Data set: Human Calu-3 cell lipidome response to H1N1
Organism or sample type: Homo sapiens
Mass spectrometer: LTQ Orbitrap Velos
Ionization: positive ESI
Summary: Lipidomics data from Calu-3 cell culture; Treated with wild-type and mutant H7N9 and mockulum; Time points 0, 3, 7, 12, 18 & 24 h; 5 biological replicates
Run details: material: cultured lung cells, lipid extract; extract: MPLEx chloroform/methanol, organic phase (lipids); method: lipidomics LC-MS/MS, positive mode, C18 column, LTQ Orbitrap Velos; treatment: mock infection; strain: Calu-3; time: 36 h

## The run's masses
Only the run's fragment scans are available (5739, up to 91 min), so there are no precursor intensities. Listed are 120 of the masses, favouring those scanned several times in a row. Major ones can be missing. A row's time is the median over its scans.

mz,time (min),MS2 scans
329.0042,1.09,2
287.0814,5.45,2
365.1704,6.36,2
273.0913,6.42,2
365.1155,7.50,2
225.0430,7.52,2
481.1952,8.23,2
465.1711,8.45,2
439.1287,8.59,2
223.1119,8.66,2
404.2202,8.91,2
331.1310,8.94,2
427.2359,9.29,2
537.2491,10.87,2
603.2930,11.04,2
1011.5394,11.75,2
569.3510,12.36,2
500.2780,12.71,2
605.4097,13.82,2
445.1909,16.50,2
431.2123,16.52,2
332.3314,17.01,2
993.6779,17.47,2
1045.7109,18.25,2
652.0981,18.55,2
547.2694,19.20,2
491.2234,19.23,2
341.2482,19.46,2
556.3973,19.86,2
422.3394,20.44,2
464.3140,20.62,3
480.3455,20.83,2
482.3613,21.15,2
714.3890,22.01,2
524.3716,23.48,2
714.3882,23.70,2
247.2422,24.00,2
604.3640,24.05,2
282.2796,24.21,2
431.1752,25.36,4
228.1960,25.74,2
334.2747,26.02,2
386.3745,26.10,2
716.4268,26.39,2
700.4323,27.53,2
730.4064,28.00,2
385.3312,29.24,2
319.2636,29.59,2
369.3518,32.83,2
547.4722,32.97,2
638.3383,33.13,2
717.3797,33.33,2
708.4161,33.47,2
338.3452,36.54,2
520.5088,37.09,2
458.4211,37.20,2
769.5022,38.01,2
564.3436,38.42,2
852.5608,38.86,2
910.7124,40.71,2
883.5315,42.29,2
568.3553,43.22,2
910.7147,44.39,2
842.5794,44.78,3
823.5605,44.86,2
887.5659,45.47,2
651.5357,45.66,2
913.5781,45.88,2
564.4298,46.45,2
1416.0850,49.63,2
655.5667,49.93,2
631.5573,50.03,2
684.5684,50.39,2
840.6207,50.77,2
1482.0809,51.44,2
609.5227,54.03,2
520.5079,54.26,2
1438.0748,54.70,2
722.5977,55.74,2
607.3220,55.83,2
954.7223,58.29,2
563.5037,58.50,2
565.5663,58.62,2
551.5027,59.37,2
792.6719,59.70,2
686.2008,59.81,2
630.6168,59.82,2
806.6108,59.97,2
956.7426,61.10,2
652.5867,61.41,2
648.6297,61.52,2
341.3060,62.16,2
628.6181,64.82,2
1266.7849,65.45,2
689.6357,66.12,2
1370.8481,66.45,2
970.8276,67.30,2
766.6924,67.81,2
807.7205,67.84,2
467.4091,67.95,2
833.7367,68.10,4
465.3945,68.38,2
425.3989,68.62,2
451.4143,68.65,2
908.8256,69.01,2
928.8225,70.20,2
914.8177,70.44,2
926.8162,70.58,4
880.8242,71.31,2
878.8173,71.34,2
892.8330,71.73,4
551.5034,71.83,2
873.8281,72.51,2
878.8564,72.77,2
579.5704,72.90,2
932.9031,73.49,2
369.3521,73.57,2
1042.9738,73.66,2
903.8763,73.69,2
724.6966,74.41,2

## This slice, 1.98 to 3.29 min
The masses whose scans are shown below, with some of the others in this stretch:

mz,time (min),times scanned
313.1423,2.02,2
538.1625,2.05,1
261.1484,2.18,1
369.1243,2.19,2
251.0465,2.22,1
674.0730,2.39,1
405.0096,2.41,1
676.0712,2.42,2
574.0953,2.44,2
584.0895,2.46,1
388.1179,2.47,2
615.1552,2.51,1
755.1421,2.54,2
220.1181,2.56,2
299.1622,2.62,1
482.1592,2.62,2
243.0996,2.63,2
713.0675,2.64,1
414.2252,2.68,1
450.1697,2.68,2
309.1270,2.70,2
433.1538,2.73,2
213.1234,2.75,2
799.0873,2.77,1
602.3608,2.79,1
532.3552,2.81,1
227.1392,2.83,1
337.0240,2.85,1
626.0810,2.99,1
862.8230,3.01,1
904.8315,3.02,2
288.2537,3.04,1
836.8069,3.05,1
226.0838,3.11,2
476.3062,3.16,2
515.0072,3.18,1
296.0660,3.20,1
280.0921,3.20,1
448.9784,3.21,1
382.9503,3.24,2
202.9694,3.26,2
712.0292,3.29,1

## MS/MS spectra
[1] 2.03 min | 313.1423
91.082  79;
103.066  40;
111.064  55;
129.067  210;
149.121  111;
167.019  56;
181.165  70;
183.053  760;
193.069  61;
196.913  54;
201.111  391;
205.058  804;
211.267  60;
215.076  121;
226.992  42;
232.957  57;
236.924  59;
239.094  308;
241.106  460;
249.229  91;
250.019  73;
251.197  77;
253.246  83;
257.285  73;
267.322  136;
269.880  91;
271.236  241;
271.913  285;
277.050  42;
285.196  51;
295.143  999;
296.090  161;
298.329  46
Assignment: Best ion formula, uncertain: C19H21O4+. A better scan would help confirm this. Much of the strong signal is not assigned to this ion.

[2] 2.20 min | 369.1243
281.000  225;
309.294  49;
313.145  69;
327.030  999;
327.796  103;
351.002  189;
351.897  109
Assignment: Best ion formula, uncertain: C21H22O4P+. A better scan would help confirm this. Much of the strong signal is not assigned to this ion.

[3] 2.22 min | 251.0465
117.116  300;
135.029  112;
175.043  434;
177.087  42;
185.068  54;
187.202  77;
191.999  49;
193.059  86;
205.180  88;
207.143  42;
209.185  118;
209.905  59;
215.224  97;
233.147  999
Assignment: Likely inorganic or metal-containing ion. A better scan would help confirm this. Estimated probability 0.60.

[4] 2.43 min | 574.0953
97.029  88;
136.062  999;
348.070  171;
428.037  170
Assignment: Likely formula C16H25N5O14P2 ([M+H]+, ion C16H26N5O14P2+). Estimated probability 1.00. Class: Purine nucleotides.
Annotated peaks: 97.029: C5H5O2+ | 136.062: C5H6N5+ | 428.037: C10H16N5O10P2+
Structure candidates for C16H25N5O14P2 [M+H]+, most likely first: CC1OC(OP(=O)(O)OP(=O)(O)OCC2OC(n3cnc4c(N)ncnc43)C(O)C2O)C(O)C(O)C1O: 0.17 | CC(OP(=O)(OCC1OC(n2cnc3c(N)ncnc32)C(O)C1O)OP(=O)(O)O)C(O)C(O)C(O)C=O: 0.04 | none of these: 0.79

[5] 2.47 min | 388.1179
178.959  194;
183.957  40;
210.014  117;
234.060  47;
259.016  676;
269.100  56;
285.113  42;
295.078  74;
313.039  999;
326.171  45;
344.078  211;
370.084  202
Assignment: Composition C15H22N3O7S+; not identified further. A better scan would help confirm this.

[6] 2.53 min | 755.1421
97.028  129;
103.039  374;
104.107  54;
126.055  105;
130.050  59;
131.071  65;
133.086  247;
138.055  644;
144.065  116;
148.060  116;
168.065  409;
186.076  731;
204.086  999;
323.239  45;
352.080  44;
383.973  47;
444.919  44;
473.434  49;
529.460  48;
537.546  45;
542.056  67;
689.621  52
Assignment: Fragments with one fitting formula: 144.065 C6H10NO3+, 138.055 C7H8NO2+, 133.086 C6H13O3+, 130.050 C5H8NO3+, 126.055 C6H8NO2+, 104.107 C5H14NO+, 103.039 C4H7O3+, 97.028 C5H5O2+. Possible markers: 133.086 (polyethylene glycol unit).

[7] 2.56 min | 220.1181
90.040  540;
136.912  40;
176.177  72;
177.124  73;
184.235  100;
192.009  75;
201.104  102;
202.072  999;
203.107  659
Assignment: Best ion formula, uncertain: C9H18NO5+. Much of the strong signal is not assigned to this ion.

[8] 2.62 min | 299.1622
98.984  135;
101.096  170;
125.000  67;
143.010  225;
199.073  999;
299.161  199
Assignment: [M+H]+ of C12H27O6P; a weak lead is Bis(2-butoxyethyl) hydrogen phosphate, CCCCOCCOP(=O)(O)OCCOCCCC or something close to it. Estimated probability 0.70. Class: Organic phosphoric acids and derivatives.
Annotated peaks: 98.984: H4O4P+ | 101.096: C6H13O+ | 125.000: C2H6O4P+ | 143.010: C2H8O5P+ | 199.073: C6H16O5P+ | 299.161: precursor
Structure candidates for C12H27O6P [M+H]+, most likely first: Bis(2-butoxyethyl) hydrogen phosphate, CCCCOCCOP(=O)(O)OCCOCCCC: 0.26 | bis(1-butoxyethyl) hydrogen phosphate, CCCCOC(C)OP(=O)(O)OC(C)OCCCC: 0.03 | none of these: 0.71

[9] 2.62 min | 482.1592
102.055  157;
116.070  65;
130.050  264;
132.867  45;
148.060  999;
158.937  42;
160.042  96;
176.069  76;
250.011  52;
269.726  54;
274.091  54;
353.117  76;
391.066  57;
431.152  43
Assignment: Fragments with one fitting formula: 130.050 C5H8NO3+, 102.055 C4H8NO2+.

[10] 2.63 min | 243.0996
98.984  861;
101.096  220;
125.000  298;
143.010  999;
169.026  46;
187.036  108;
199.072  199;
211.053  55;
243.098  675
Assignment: Precursor loses C4H8 to 187.036. Formula candidates: C8H20O6P+ 0.77; C13H16NaO3+ 0.15. Top candidate: [M+H]+ of C8H19O6P. If C8H20O6P+: fragments: 199.072 C6H16O5P+, 187.036 C4H12O6P+, 169.026 C4H10O5P+, 143.010 C2H8O5P+, 125.000 C2H6O4P+, 101.096 C6H13O+, 98.984 H4O4P+.

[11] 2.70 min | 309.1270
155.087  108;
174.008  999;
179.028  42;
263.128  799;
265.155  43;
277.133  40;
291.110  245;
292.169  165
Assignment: Composition C15H21N2O3S+; not identified further. A better scan would help confirm this.

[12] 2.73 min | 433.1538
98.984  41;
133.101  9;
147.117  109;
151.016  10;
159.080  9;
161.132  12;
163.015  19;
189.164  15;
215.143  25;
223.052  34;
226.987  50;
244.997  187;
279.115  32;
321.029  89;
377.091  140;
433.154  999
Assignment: Precursor loses C4H8 to 377.091. Fragments with one fitting formula: 161.132 C12H17+, 147.117 C11H15+. Formula candidates: C19H31O7P2+ 0.37; C24H27NaO4P+ 0.12.

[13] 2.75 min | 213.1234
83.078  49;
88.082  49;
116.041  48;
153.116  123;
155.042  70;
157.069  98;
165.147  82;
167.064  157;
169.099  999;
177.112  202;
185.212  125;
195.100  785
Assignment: Composition C10H17N2O3+; not identified further. A better scan would help confirm this. Much of the strong signal is not assigned to this ion.

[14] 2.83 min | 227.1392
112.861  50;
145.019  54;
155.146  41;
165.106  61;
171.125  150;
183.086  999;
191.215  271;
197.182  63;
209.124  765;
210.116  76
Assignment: Best ion formula, uncertain: C11H19N2O3+. Much of the strong signal is not assigned to this ion.

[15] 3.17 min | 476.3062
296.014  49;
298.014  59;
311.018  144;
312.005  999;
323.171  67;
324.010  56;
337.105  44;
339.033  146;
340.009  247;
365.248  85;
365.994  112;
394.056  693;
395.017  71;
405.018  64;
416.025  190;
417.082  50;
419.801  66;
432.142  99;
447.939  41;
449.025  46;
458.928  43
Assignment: Composition C20H46NO11+; not identified further. A better scan would help confirm this. Much of the strong signal is not assigned to this ion.

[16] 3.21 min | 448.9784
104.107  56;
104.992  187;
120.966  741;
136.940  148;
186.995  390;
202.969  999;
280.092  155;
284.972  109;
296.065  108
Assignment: Likely inorganic or metal-containing ion. Estimated probability 0.80.

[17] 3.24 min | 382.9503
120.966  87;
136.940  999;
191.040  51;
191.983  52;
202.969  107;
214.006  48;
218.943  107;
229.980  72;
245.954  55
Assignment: Likely inorganic or metal-containing ion. Estimated probability 0.80.

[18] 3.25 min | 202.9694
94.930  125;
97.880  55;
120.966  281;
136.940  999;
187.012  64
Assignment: Likely inorganic or metal-containing ion. Estimated probability 0.65.

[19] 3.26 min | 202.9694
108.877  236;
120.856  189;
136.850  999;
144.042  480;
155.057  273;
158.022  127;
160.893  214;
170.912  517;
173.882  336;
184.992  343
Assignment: Likely inorganic or metal-containing ion. Estimated probability 0.65.

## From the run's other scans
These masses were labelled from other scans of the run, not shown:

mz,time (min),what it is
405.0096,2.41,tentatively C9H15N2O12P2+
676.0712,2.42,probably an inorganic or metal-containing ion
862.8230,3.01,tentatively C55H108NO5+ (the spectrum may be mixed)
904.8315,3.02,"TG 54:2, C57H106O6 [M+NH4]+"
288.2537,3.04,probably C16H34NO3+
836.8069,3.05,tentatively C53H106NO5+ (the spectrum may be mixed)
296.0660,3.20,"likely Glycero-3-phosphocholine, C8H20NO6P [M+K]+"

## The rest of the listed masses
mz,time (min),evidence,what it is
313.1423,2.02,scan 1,tentatively C19H21O4+ (the spectrum may be mixed)
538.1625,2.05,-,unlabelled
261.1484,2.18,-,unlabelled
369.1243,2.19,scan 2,tentatively C21H22O4P+ (the spectrum may be mixed)
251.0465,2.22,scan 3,probably an inorganic or metal-containing ion
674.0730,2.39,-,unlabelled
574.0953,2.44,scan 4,probably C16H25N5O14P2 [M+H]+
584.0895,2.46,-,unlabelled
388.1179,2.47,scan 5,probably C15H22N3O7S+
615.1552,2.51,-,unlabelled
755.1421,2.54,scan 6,unlabelled
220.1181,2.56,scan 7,tentatively C9H18NO5+ (the spectrum may be mixed)
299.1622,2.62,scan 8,"tentatively Bis(2-butoxyethyl) hydrogen phosphate or an isomer, C12H27O6P [M+H]+, usually a lab contaminant"
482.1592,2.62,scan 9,unlabelled
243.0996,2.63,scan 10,unlabelled
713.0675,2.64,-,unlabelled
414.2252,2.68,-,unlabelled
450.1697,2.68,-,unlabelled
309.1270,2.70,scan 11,probably C15H21N2O3S+
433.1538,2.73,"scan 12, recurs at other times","unlabelled (perhaps background, or a peak's tail)"
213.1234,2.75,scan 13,probably C10H17N2O3+ (the spectrum may be mixed)
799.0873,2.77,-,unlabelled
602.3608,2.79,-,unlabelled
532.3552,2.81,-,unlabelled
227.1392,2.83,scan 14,tentatively C11H19N2O3+ (the spectrum may be mixed)
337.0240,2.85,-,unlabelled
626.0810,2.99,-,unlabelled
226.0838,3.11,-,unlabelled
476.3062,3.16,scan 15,probably C20H46NO11+ (the spectrum may be mixed)
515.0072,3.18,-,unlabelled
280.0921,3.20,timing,probably [M+Na]+ of the molecule that gives 296.0660 (likely Glycero-3-phosphocholine)
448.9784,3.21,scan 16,probably an inorganic or metal-containing ion
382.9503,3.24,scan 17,probably an inorganic or metal-containing ion
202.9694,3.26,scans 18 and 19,probably an inorganic or metal-containing ion
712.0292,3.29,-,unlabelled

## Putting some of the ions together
- At 3.20 min, 2 masses probably come from one molecule, likely Glycero-3-phosphocholine (C8H20NO6P): 296.0660 [M+K]+ and 280.0921 [M+Na]+.